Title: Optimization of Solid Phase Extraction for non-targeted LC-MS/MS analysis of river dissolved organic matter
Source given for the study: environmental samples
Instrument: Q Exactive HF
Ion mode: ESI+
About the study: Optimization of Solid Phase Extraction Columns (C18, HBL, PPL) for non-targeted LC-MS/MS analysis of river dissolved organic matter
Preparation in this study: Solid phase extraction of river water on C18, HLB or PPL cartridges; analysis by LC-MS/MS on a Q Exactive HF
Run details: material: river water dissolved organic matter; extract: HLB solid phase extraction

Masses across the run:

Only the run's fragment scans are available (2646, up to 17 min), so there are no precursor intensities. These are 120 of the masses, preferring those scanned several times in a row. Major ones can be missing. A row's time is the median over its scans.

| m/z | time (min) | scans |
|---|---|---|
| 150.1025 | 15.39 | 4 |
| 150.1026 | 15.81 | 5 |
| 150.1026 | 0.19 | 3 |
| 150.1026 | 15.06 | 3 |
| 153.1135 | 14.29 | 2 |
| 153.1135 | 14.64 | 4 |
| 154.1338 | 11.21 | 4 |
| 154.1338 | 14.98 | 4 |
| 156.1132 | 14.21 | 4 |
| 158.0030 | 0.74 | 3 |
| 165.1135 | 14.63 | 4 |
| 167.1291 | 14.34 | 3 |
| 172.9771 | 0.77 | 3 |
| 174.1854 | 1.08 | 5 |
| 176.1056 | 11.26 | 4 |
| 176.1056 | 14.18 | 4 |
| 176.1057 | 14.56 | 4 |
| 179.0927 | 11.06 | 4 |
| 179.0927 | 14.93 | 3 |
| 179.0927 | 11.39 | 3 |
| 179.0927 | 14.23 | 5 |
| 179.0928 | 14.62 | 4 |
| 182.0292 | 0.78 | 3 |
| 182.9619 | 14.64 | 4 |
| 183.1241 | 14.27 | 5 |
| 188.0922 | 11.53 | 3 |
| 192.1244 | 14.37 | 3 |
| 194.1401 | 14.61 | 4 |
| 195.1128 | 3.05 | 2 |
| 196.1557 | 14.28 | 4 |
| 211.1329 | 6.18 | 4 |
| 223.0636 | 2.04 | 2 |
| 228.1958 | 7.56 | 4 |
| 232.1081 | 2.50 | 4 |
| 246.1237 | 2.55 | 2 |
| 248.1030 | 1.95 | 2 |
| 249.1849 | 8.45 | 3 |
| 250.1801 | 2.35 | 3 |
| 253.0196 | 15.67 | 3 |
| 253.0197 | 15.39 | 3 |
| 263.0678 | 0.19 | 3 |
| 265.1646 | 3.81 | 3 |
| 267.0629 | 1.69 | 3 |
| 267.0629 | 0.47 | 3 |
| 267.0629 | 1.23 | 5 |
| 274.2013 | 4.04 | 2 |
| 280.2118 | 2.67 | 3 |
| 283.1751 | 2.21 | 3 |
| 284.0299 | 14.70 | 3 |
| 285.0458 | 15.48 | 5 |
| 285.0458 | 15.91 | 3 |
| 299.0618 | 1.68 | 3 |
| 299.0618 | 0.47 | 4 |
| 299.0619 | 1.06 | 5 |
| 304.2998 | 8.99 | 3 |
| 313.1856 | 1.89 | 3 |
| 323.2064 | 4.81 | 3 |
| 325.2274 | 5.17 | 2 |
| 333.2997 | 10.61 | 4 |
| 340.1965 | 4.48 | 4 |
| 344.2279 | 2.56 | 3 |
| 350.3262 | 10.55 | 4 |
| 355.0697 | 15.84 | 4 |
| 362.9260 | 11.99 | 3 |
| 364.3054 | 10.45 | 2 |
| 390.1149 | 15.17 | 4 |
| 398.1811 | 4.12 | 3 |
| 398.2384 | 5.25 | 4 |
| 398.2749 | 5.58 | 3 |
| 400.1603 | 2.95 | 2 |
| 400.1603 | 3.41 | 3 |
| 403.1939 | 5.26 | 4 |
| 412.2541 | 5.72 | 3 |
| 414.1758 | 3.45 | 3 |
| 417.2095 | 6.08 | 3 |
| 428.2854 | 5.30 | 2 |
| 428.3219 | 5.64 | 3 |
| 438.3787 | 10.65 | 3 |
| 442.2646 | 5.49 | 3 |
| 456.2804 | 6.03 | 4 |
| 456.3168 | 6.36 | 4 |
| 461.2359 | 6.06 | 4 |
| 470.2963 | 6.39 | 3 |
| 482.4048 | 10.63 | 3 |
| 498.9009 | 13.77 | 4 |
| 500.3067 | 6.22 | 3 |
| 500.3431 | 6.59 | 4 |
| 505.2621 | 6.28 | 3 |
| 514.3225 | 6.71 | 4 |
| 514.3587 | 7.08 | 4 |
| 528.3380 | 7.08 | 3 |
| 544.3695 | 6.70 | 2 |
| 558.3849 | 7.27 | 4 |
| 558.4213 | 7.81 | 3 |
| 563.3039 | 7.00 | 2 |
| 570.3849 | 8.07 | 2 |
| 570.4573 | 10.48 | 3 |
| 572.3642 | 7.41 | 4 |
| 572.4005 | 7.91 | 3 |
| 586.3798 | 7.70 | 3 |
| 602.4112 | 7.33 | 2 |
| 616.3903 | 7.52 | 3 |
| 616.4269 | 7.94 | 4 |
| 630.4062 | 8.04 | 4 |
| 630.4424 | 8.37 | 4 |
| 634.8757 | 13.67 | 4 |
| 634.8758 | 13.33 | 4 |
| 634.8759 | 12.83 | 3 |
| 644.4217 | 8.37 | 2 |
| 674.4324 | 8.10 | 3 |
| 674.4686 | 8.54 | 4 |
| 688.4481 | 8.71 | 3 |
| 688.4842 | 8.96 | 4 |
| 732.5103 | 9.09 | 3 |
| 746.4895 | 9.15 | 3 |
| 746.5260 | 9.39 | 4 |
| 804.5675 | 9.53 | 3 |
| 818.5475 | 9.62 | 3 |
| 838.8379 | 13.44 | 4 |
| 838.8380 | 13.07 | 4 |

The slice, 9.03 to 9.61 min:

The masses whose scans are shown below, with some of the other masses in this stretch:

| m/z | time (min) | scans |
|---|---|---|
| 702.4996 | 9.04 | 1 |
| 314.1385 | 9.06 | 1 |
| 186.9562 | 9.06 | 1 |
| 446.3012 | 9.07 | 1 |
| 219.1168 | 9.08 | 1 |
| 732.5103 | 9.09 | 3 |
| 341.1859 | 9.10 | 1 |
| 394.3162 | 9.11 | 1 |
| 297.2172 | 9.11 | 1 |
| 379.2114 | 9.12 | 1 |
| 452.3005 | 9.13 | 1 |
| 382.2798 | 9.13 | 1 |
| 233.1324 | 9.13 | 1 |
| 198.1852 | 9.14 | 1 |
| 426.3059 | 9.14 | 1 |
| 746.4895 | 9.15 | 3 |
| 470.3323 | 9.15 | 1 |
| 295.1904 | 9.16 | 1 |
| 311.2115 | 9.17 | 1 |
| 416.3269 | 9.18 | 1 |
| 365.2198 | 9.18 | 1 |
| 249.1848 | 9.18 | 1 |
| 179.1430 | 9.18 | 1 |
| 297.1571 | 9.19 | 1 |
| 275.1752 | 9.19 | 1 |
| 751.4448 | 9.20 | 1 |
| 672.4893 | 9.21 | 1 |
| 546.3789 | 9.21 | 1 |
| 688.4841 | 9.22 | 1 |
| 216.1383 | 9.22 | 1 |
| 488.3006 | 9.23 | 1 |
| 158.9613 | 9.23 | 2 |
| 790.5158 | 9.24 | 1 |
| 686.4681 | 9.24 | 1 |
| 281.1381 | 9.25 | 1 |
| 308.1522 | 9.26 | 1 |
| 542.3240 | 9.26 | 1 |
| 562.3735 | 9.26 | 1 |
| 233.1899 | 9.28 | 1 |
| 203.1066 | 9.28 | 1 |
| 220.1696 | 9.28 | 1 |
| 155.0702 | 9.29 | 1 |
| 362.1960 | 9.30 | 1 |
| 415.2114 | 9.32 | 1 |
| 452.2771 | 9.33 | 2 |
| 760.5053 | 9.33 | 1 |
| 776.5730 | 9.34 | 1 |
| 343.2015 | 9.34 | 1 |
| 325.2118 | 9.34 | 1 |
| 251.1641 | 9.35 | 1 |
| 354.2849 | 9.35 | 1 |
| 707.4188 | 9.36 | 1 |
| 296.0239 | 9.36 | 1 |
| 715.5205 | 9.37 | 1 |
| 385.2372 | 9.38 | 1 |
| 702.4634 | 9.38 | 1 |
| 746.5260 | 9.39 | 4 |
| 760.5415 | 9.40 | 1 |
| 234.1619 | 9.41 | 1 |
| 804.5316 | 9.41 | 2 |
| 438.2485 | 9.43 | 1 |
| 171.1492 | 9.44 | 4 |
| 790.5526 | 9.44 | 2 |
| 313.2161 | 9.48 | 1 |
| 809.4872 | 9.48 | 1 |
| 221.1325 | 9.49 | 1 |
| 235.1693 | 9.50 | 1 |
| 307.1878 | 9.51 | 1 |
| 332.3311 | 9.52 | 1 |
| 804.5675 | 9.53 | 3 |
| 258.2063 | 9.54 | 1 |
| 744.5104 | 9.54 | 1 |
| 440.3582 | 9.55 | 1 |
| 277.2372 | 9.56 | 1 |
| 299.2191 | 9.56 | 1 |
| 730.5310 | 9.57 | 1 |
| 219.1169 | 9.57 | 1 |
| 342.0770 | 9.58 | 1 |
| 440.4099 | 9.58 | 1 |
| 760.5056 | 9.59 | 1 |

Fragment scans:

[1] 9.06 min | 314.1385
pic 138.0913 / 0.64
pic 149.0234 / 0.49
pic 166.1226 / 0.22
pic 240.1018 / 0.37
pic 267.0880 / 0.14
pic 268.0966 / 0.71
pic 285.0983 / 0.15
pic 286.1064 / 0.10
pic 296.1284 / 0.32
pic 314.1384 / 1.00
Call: [M+H]+, C18H19NO4, CCN(CC)c1ccc(C(=O)c2ccccc2C(=O)O)c(O)c1, 2-[4-(Diethylamino)-2-hydroxybenzoyl]benzoic acid [level 2].
Peak assignments:
  138.0913 = C8H12NO+
  149.0234 = C8H5O3+ (*C(=O)c1ccccc1C(=O)O)
  166.1226 = C10H16NO+ (*c1ccc(N(CC)CC)cc1O)
  240.1018 = C15H14NO2+ loss of C3H6O2
  268.0966 = C16H14NO3+ loss of C2H6O
  296.1284 = C18H18NO3+ loss of H2O
  314.1384 = C18H20NO4+ (precursor)

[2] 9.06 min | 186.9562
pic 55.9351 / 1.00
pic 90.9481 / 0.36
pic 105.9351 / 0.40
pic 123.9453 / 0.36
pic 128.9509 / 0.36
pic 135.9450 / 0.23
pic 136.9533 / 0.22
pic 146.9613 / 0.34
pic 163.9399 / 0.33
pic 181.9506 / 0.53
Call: Reads as inorganic or metal-containing ion. Estimated probability 0.80.

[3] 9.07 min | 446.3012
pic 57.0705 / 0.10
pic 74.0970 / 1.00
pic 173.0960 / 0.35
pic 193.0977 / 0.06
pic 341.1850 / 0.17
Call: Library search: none. Tentative formulas, best first: C25H40N3O4+ 0.72. If right, neutral C25H39N3O4, [M+H]+. Assuming C25H40N3O4+: assigned product ions: 193.0977 C10H13N2O2+, 173.0960 C12H13O+, 74.0970 C4H12N+, 57.0705 C4H9+.

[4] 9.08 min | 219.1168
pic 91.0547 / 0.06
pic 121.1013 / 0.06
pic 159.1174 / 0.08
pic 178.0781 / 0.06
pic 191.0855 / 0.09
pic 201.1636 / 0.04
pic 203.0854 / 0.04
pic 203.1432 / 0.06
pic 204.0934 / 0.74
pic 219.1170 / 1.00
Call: The ion is C17H15+. Estimated probability 0.98.
Peak assignments:
  91.0547 = C7H7+
  191.0855 = C15H11+ loss of C2H4
  203.0854 = C16H11+ loss of CH4
  204.0934 = C16H12+•
  219.1170 = C17H15+ (precursor)

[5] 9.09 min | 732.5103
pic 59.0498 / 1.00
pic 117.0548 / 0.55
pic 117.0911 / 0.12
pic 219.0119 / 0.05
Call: Best ion formula, uncertain: C35H74NO14+. Estimated probability 0.57.
Chance of each structure for C35H70O14 [M+NH4]+:
  CC(O)COC(C)COC(C)COC(C)COC(C)COC(C)COC(C)COC(C)COC(C)COC(C)COC(C)COCC(=O)O (in silico): 0.10
  not listed: 0.90
Peak assignments:
  59.0498 = C3H7O+
  117.0548 = C5H9O3+
  117.0911 = C6H13O2+

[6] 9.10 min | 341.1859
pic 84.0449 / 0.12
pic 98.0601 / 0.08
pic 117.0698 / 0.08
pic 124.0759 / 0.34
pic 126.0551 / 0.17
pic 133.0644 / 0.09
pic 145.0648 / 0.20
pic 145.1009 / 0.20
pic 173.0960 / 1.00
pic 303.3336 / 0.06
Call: The ion is C20H25N2O3+. Estimated probability 1.00.
Peak assignments:
  84.0449 = C4H6NO+
  98.0601 = C5H8NO+
  117.0698 = C9H9+
  124.0759 = C7H10NO+
  126.0551 = C6H8NO2+
  133.0644 = C9H9O+
  145.0648 = C10H9O+
  145.1009 = C11H13+
  173.0960 = C12H13O+

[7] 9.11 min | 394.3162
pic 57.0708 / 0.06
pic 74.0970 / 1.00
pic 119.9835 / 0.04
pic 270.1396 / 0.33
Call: Best ion formula, uncertain: C20H44NO6+. Estimated probability 0.53.
Peak assignments:
  57.0708 = C4H9+
  74.0970 = C4H12N+

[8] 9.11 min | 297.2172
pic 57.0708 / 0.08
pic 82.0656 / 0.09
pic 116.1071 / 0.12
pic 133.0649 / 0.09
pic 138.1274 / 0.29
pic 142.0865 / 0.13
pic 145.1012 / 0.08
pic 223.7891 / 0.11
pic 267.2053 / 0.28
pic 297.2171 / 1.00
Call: The ion is C16H29N2O3+. This scan alone may not settle the call. Estimated probability 0.92.
Peak assignments:
  57.0708 = C4H9+
  82.0656 = C5H8N+
  116.1071 = C6H14NO+
  133.0649 = C9H9O+
  138.1274 = C9H16N+
  142.0865 = C7H12NO2+
  145.1012 = C11H13+
  297.2171 = C16H29N2O3+ (precursor)

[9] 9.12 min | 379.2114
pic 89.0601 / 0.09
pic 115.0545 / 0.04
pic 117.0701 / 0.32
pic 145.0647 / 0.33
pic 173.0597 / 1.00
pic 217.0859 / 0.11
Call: The ion is C21H31O6+. Estimated probability 0.98.
Peak assignments:
  115.0545 = C9H7+
  117.0701 = C9H9+
  145.0647 = C10H9O+
  173.0597 = C11H9O2+
  217.0859 = C13H13O3+

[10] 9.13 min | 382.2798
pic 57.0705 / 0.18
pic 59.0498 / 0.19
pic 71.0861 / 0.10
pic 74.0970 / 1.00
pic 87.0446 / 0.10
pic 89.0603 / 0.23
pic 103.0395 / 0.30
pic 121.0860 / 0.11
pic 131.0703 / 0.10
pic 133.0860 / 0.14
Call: The ion is C18H40NO7+. Estimated probability 0.99.
Peak assignments:
  57.0705 = C4H9+
  59.0498 = C3H7O+
  71.0861 = C5H11+
  87.0446 = C4H7O2+
  89.0603 = C4H9O2+
  103.0395 = C4H7O3+
  121.0860 = C5H13O3+
  131.0703 = C6H11O3+
  133.0860 = C6H13O3+

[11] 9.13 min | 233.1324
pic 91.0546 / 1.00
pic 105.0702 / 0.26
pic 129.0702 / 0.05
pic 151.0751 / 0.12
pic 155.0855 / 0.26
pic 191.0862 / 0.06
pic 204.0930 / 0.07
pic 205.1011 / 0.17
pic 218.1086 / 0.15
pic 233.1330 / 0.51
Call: The ion is C18H17+. Estimated probability 1.00.
Peak assignments:
  91.0546 = C7H7+
  105.0702 = C8H9+
  129.0702 = C10H9+
  155.0855 = C12H11+ loss of C6H6
  191.0862 = C15H11+ loss of C3H6
  205.1011 = C16H13+ loss of C2H4
  218.1086 = C17H14+•
  233.1330 = C18H17+ (precursor)

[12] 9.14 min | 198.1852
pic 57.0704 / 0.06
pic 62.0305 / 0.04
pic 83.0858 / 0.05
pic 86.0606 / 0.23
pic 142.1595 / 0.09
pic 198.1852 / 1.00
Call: Ion C12H24NO+, likely [M+H]+ of C12H23NO; structure open. Estimated probability 0.92.
Chance of each structure for C12H23NO [M+H]+:
  N-Octyl-2-pyrrolidone, CCCCCCCCN1CCCC1=O: 0.47
  not listed: 0.53
Peak assignments:
  57.0704 = C4H9+
  83.0858 = C6H11+
  86.0606 = C4H8NO+
  142.1595 = C9H20N+ loss of C3H4O
  198.1852 = C12H24NO+ (precursor)

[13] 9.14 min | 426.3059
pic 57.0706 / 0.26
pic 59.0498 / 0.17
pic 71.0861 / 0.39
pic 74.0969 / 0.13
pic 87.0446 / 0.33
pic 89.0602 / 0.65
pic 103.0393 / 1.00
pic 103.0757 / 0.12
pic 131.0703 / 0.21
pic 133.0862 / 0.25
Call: Ion C20H44NO8+, likely [M+NH4]+ of C20H40O8; structure open. Estimated probability 0.98.
Chance of each structure for C20H40O8 [M+NH4]+:
  CCCCCCCCOCCOCCOCCOCCOCCOCC(=O)O: 0.44
  not listed: 0.56
Peak assignments:
  57.0706 = C4H9+
  59.0498 = C3H7O+
  71.0861 = C5H11+
  87.0446 = C4H7O2+
  89.0602 = C4H9O2+
  103.0393 = C4H7O3+
  103.0757 = C5H11O2+
  131.0703 = C6H11O3+
  133.0862 = C6H13O3+

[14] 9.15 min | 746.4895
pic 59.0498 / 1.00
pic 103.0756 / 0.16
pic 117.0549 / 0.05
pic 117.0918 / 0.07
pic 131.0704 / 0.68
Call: Best ion formula, uncertain: C35H72NO15+. Estimated probability 0.55.
Peak assignments:
  59.0498 = C3H7O+
  103.0756 = C5H11O2+
  117.0549 = C5H9O3+
  117.0918 = C6H13O2+
  131.0704 = C6H11O3+

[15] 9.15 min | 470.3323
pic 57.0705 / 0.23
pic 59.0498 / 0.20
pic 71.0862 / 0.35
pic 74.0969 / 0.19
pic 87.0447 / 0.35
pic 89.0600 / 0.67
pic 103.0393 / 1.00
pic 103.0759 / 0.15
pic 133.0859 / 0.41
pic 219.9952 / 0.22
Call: Ion C22H48NO9+, likely [M+NH4]+ of C22H44O9; structure open. Estimated probability 0.98.
Chance of each structure for C22H44O9 [M+NH4]+:
  CCCCCCCCOCCOCCOCCOCCOCCOCCOCC(=O)O: 0.41
  not listed: 0.59
Peak assignments:
  57.0705 = C4H9+
  59.0498 = C3H7O+
  71.0862 = C5H11+
  87.0447 = C4H7O2+
  89.0600 = C4H9O2+
  103.0393 = C4H7O3+
  103.0759 = C5H11O2+
  133.0859 = C6H13O3+

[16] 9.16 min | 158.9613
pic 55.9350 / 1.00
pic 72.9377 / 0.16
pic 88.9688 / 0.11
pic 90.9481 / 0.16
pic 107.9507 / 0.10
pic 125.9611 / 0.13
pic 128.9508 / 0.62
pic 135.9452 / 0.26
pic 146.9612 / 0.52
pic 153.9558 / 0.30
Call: Reads as salt cluster ion. Estimated probability 0.80.

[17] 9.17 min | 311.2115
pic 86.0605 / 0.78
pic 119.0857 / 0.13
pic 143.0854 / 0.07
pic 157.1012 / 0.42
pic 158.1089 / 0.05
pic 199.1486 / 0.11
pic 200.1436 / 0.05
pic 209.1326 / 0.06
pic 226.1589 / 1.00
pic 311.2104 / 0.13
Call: The ion is C20H27N2O+. Estimated probability 0.98.
Peak assignments:
  86.0605 = C4H8NO+
  119.0857 = C9H11+
  143.0854 = C11H11+
  157.1012 = C12H13+
  199.1486 = C15H19+
  200.1436 = C14H18N+
  209.1326 = C16H17+
  226.1589 = C16H20N+ loss of C4H7NO
  311.2104 = C20H27N2O+ (precursor)

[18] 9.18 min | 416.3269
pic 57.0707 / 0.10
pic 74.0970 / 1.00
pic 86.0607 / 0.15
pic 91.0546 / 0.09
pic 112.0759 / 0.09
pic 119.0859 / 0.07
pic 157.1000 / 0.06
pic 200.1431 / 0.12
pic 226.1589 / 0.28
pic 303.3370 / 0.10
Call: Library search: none. Formula: undetermined. Small ions: 119.0859 C9H11+, 112.0759 C6H10NO+, 91.0546 C7H7+.

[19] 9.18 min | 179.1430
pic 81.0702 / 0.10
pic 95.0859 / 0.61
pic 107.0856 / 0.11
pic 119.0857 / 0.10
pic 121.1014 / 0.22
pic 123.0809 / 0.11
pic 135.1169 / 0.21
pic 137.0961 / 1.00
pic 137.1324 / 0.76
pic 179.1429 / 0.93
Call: Ion C12H19O+, likely [M+H]+ of C12H18O; structure open. Estimated probability 0.74.
Peak assignments:
  81.0702 = C6H9+ loss of C6H10O
  95.0859 = C7H11+ loss of C5H8O
  107.0856 = C8H11+ loss of C4H8O
  119.0857 = C9H11+ loss of C3H8O
  121.1014 = C9H13+ loss of C3H6O
  123.0809 = C8H11O+ loss of C4H8
  135.1169 = C10H15+ loss of C2H4O
  137.0961 = C9H13O+ loss of C3H6
  137.1324 = C10H17+ loss of C2H2O
  179.1429 = C12H19O+ (precursor)

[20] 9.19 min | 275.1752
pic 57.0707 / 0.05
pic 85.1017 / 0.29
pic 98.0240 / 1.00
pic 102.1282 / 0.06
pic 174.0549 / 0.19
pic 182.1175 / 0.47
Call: Ion C16H23N2O2+, likely [M+H]+ of C16H22N2O2; structure open. Estimated probability 0.95.
Peak assignments:
  57.0707 = C4H9+
  85.1017 = C6H13+
  98.0240 = C4H4NO2+
  102.1282 = C6H16N+
  174.0549 = C10H8NO2+
  182.1175 = C10H16NO2+ loss of C6H7N

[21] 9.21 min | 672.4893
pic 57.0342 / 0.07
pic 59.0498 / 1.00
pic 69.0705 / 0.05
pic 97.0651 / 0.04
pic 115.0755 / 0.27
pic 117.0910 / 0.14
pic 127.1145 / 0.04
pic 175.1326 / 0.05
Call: Ion C33H70NO12+, likely [M+NH4]+ of C33H66O12; structure open. Estimated probability 0.96. Likely class: Organooxygen compounds.
Chance of each structure for C33H66O12 [M+NH4]+:
  CC(O)COC(C)COC(C)COC(C)COC(C)COC(C)COC(C)COC(C)COC(C)COC(C)COCC1CO1 (in silico): 0.08
  CC(CO)OCC(C)OCC(C)OCC(C)OCC(C)OCC(C)OCC(C)OCC(C)OCC(C)OCC(C)OCC1CO1 (in silico): 0.03
  not listed: 0.89
Peak assignments:
  57.0342 = C3H5O+
  59.0498 = C3H7O+
  69.0705 = C5H9+
  97.0651 = C6H9O+
  115.0755 = C6H11O2+
  117.0910 = C6H13O2+
  175.1326 = C9H19O3+

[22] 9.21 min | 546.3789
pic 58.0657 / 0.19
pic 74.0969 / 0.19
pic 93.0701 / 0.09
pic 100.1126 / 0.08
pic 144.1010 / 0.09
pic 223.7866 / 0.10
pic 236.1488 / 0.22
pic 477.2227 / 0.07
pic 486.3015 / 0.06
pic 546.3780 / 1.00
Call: [M+H]+ of LDGTS 22:6, C32H51NO6 (rule-based lipid annotation).
Peak assignments:
  58.0657 = C3H8N+
  74.0969 = C4H12N+
  93.0701 = C7H9+
  100.1126 = C6H14N+
  236.1488 = C10H22NO5+
  546.3780 = C32H52NO6+ (precursor)

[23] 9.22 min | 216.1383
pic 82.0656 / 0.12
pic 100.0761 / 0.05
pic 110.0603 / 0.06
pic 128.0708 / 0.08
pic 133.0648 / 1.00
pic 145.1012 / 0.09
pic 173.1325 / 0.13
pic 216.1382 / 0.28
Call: Ion C14H18NO+, likely [M+H]+ of C14H17NO; structure open. Estimated probability 0.91.
Peak assignments:
  82.0656 = C5H8N+
  100.0761 = C5H10NO+
  110.0603 = C6H8NO+
  133.0648 = C9H9O+ loss of C5H9N
  145.1012 = C11H13+ loss of C3H5NO
  173.1325 = C13H17+ loss of HNCO
  216.1382 = C14H18NO+ (precursor)

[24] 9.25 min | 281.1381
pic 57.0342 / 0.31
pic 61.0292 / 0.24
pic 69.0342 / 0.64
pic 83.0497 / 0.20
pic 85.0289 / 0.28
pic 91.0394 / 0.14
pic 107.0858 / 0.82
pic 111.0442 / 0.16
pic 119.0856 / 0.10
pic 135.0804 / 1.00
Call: The ion is C15H21O5+. Estimated probability 1.00.
Chance of each structure for C15H22O6 [M+H-H2O]+:
  Cc1ccc(C2OC(CO)C(O)C(C(O)CO)O2)cc1C: 0.27
  Cc1ccc(C2OCC(O)C(C(O)C(O)CO)O2)cc1C: 0.09
  Cc1ccc(C2OCC(O)C(C(O)C(O)CO)O2)c(C)c1: 0.07
  not listed: 0.57
Peak assignments:
  57.0342 = C3H5O+
  61.0292 = C2H5O2+
  69.0342 = C4H5O+
  83.0497 = C5H7O+
  85.0289 = C4H5O2+
  91.0394 = C3H7O3+
  107.0858 = C8H11+
  111.0442 = C6H7O2+
  119.0856 = C9H11+
  135.0804 = C9H11O+

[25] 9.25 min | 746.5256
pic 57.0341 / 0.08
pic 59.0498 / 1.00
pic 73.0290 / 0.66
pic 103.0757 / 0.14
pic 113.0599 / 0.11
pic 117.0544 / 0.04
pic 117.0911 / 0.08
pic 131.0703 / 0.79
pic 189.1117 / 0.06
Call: Tentatively CC(O)COC(C)COC(C)COC(C)COC(C)COC(C)COC(C)COC(C)COC(C)COC(C)COC(C)COCCC(=O)O (C36H72O14, [M+NH4]+). Estimated probability 0.67.
Chance of each structure for C36H72O14 [M+NH4]+:
  CC(O)COC(C)COC(C)COC(C)COC(C)COC(C)COC(C)COC(C)COC(C)COC(C)COC(C)COCCC(=O)O: 0.67
  not listed: 0.33
Peak assignments:
  57.0341 = C3H5O+
  59.0498 = C3H7O+
  73.0290 = C3H5O2+
  103.0757 = C5H11O2+
  113.0599 = C6H9O2+
  117.0544 = C5H9O3+
  117.0911 = C6H13O2+
  131.0703 = C6H11O3+
  189.1117 = C9H17O4+

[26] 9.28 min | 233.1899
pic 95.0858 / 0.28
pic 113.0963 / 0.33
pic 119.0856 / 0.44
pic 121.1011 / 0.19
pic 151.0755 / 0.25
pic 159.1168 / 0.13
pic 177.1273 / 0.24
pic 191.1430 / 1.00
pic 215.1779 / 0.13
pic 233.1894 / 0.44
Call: The ion is C16H25O+. Estimated probability 1.00.
Peak assignments:
  95.0858 = C7H11+
  113.0963 = C7H13O+
  119.0856 = C9H11+
  121.1011 = C9H13+
  159.1168 = C12H15+ loss of C4H10O
  177.1273 = C12H17O+ loss of C4H8
  191.1430 = C13H19O+ loss of C3H6
  233.1894 = C16H25O+ (precursor)

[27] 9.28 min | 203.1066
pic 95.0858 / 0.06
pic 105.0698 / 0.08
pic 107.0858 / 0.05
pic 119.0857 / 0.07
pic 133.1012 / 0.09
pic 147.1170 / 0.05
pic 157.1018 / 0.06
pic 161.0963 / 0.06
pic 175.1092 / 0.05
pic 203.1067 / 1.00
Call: The ion is C13H15O2+. Estimated probability 0.98.
Peak assignments:
  95.0858 = C7H11+
  105.0698 = C8H9+ loss of C5H6O2
  107.0858 = C8H11+ loss of C5H4O2
  119.0857 = C9H11+ loss of C4H4O2
  133.1012 = C10H13+ loss of C3H2O2
  147.1170 = C11H15+ loss of C2O2
  157.1018 = C12H13+ loss of CH2O2
  161.0963 = C11H13O+ loss of C2H2O
  203.1067 = C13H15O2+ (precursor)

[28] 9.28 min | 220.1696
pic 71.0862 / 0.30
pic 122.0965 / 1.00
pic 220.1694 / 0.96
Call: Ion C14H22NO+, likely [M+H]+ of C14H21NO; structure open. Estimated probability 0.95.
Chance of each structure for C14H21NO [M+H]+:
  N-(3,5-dimethylphenyl)-2-ethylbutanamide, CCC(CC)C(=O)Nc1cc(C)cc(C)c1: 0.13
  N-(2,6-dimethylphenyl)-2,3-dimethylbutanamide, Cc1cccc(C)c1NC(=O)C(C)C(C)C: 0.06
  N-(2,4-dimethylphenyl)-2-ethylbutanamide, CCC(CC)C(=O)Nc1ccc(C)cc1C: 0.05
  not listed: 0.76
Peak assignments:
  71.0862 = C5H11+
  122.0965 = C8H12N+ loss of C6H10O
  220.1694 = C14H22NO+ (precursor)

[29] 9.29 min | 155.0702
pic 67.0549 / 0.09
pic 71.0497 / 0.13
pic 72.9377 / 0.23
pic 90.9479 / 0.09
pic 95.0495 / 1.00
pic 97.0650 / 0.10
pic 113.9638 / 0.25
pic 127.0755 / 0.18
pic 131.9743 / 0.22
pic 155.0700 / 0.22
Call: The ion is C8H11O3+. Estimated probability 1.00.
Peak assignments:
  67.0549 = C5H7+ loss of C3H4O3
  71.0497 = C4H7O+ loss of C4H4O2
  95.0495 = C6H7O+ loss of C2H4O2
  97.0650 = C6H9O+ loss of C2H2O2
  127.0755 = C7H11O2+ loss of CO
  155.0700 = C8H11O3+ (precursor)

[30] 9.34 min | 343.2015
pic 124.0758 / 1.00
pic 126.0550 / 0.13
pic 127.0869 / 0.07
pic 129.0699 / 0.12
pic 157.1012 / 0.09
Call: Ion C20H27N2O3+, likely [M+H]+ of C20H26N2O3; structure open. Estimated probability 0.89.
Peak assignments:
  124.0758 = C7H10NO+
  126.0550 = C6H8NO2+
  127.0869 = C6H11N2O+
  129.0699 = C10H9+
  157.1012 = C12H13+

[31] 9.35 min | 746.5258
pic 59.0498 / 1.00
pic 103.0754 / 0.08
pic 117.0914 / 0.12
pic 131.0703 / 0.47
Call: Ion C36H76NO14+, likely [M+NH4]+ of C36H72O14; structure open. Estimated probability 0.92.
Chance of each structure for C36H72O14 [M+NH4]+:
  CC(O)COC(C)COC(C)COC(C)COC(C)COC(C)COC(C)COC(C)COC(C)COC(C)COC(C)COCCC(=O)O: 0.16
  not listed: 0.84
Peak assignments:
  59.0498 = C3H7O+
  103.0754 = C5H11O2+
  117.0914 = C6H13O2+
  131.0703 = C6H11O3+

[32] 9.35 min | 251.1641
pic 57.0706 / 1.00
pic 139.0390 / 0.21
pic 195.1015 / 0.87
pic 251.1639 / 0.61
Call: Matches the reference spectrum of 3,5-Di-Tert-Butyl-4-Hydroxybenzoic Acid. Formula C15H22O3, ion [M+H]+, structure CC(C)(C)c1cc(C(=O)O)cc(C(C)(C)C)c1O.
Peak assignments:
  57.0706 = C4H9+ (*C(C)(C)C)
  139.0390 = C7H7O3+
  195.1015 = C11H15O3+ (*c1cc(C(=O)O)cc(C(C)(C)C)c1O)
  251.1639 = C15H23O3+ (precursor)

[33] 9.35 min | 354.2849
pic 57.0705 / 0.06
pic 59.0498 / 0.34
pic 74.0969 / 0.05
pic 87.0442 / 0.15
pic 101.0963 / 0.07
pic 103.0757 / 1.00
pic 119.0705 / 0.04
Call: Ion C17H40NO6+, likely [M+NH4]+ of C17H36O6; structure open. Estimated probability 0.95.
Chance of each structure for C17H36O6 [M+NH4]+:
  CCCCOCCOCCOCOCCOCCOCCCC: 0.42
  not listed: 0.58
Peak assignments:
  57.0705 = C4H9+
  59.0498 = C3H7O+
  87.0442 = C4H7O2+
  101.0963 = C6H13O+
  103.0757 = C5H11O2+
  119.0705 = C5H11O3+

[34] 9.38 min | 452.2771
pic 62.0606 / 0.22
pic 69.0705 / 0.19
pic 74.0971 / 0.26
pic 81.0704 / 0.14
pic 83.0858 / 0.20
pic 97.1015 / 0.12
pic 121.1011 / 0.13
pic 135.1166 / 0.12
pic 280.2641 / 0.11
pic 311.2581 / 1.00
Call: Lipid: LPE 16:1 (C21H42NO7P, [M+H]+).
Peak assignments:
  62.0606 = C2H8NO+
  69.0705 = C5H9+
  74.0971 = C4H12N+
  81.0704 = C6H9+
  83.0858 = C6H11+
  97.1015 = C7H13+
  121.1011 = C9H13+
  135.1166 = C10H15+
  280.2641 = C18H34NO+
  311.2581 = C19H35O3+

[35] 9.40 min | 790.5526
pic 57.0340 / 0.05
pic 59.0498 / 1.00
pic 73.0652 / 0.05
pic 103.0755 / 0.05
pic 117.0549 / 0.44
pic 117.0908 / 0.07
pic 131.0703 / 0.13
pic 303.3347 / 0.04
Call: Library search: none. Formula: undetermined. Small ions: 131.0703 C6H11O3+, 117.0908 C6H13O2+, 117.0549 C5H9O3+.

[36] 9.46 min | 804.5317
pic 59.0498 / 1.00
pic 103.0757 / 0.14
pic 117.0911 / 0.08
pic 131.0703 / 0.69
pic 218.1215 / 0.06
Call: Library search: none. Formula: undetermined. Small ions: 131.0703 C6H11O3+, 117.0911 C6H13O2+, 103.0757 C5H11O2+.

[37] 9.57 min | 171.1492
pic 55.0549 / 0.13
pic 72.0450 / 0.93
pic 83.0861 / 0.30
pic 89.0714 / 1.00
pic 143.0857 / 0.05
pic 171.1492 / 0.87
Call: Ion C9H19N2O+, likely [M+H]+ of C9H18N2O; structure open. Estimated probability 0.90.
Chance of each structure for C9H18N2O [M+H]+:
  3-Cyclohexyl-1,1-dimethylurea, CN(C)C(=O)NC1CCCCC1: 0.24
  not listed: 0.76
Peak assignments:
  55.0549 = C4H7+
  72.0450 = C3H6NO+ loss of C6H13N
  83.0861 = C6H11+ loss of C3H8N2O
  89.0714 = C3H9N2O+ loss of C6H10
  171.1492 = C9H19N2O+ (precursor)

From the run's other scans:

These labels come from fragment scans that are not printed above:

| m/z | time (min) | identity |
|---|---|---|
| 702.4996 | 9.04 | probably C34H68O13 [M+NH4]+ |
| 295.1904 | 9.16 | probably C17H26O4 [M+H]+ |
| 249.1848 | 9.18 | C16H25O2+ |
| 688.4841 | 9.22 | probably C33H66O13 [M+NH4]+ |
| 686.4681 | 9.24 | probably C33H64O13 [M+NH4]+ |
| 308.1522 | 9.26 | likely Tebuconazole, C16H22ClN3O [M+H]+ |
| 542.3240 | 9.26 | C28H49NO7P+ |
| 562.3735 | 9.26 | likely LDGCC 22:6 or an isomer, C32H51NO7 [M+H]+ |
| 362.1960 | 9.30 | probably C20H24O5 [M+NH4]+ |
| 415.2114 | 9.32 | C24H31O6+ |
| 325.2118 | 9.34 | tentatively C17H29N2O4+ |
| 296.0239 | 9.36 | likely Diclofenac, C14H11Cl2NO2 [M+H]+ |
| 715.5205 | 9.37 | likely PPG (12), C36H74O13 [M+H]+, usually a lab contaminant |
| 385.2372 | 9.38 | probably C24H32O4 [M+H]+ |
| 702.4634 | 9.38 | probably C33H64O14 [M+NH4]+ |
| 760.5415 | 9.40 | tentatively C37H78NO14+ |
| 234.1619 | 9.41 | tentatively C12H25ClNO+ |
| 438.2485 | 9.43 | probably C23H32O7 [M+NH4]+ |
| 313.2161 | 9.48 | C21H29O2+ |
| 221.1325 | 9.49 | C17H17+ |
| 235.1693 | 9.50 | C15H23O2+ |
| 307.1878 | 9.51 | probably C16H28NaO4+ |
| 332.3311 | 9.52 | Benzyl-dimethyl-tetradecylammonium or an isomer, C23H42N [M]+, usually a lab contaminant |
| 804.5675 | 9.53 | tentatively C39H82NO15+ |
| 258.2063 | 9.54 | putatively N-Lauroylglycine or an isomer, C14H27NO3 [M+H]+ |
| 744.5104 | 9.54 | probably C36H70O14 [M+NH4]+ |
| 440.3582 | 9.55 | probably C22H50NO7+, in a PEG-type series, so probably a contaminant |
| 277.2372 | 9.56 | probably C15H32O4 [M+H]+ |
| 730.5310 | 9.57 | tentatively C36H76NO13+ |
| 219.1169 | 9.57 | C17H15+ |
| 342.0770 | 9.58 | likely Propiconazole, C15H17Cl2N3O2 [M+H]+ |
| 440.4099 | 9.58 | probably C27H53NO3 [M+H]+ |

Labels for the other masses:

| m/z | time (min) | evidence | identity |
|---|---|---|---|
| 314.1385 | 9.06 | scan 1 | putatively 2-[4-(Diethylamino)-2-hydroxybenzoyl]benzoic acid, C18H19NO4 [M+H]+, usually a lab contaminant |
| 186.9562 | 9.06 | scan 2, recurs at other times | probably an inorganic or metal-containing ion (perhaps background, or a peak's tail) |
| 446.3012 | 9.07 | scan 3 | unlabelled |
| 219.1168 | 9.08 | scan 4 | C17H15+ |
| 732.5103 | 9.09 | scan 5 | tentatively C35H74NO14+ |
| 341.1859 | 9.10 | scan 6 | C20H25N2O3+ |
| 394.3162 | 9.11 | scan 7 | tentatively C20H44NO6+ |
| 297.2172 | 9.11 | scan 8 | probably C16H29N2O3+ |
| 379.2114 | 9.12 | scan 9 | C21H31O6+ |
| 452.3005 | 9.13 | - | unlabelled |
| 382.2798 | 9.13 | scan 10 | C18H40NO7+ |
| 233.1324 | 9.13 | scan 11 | C18H17+ |
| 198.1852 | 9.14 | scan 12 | probably C12H23NO [M+H]+ |
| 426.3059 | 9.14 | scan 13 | probably C20H40O8 [M+NH4]+ |
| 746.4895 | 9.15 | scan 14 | tentatively C35H72NO15+ |
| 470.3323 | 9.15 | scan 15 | probably C22H44O9 [M+NH4]+ |
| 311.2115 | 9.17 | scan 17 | C20H27N2O+ |
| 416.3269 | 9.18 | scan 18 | unlabelled |
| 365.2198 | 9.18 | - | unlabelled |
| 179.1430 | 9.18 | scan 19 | probably C12H18O [M+H]+ |
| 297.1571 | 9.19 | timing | probably [M+Na]+ of the molecule that gives 275.1752 (C16H22N2O2) |
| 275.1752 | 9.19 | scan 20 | probably C16H22N2O2 [M+H]+ |
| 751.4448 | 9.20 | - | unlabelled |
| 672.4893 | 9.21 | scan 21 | probably C33H66O12 [M+NH4]+ |
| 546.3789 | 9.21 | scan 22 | LDGTS 22:6, C32H51NO6 [M+H]+ |
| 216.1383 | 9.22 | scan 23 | probably C14H17NO [M+H]+ |
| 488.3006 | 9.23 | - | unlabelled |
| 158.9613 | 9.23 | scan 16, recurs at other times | probably a salt cluster ion (perhaps background, or a peak's tail) |
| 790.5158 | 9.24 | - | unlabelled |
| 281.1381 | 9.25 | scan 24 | C15H21O5+ |
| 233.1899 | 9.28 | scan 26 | C16H25O+ |
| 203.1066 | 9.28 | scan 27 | C13H15O2+ |
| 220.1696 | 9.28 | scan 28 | probably C14H21NO [M+H]+ |
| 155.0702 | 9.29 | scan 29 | C8H11O3+ |
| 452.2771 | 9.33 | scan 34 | LPE 16:1, C21H42NO7P [M+H]+ |
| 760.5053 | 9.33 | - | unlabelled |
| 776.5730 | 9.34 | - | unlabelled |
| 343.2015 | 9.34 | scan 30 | probably C20H26N2O3 [M+H]+ |
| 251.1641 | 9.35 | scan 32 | putatively 3,5-Di-Tert-Butyl-4-Hydroxybenzoic Acid, C15H22O3 [M+H]+, usually a lab contaminant |
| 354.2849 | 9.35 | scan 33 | probably C17H36O6 [M+NH4]+ |
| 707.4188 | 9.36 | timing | probably [M+Na]+ of the molecule that gives 702.4634 (C33H64O14) |
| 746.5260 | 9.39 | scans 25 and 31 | tentatively CC(O)COC(C)COC(C)COC(C)COC(C)COC(C)COC(C)COC(C)COC(C)COC(C)COC(C)COCCC(=O)O, C36H72O14 [M+NH4]+, usually a lab contaminant |
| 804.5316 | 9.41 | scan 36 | unlabelled |
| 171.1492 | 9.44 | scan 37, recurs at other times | probably C9H18N2O [M+H]+ (perhaps background, or a peak's tail) |
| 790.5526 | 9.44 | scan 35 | unlabelled |
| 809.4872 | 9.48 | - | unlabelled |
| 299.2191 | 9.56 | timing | probably [M+Na]+ of the molecule that gives 277.2372 (C15H32O4) |
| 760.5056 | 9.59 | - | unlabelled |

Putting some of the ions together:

- At 9.19 min, 2 masses probably come from one molecule, C16H22N2O2: 275.1752 [M+H]+ and 297.1571 [M+Na]+.
- At 9.38 min, 2 masses probably come from one molecule, C33H64O14: 702.4634 [M+NH4]+ and 707.4188 [M+Na]+.
- At 9.56 min, 2 masses probably come from one molecule, C15H32O4: 277.2372 [M+H]+ and 299.2191 [M+Na]+.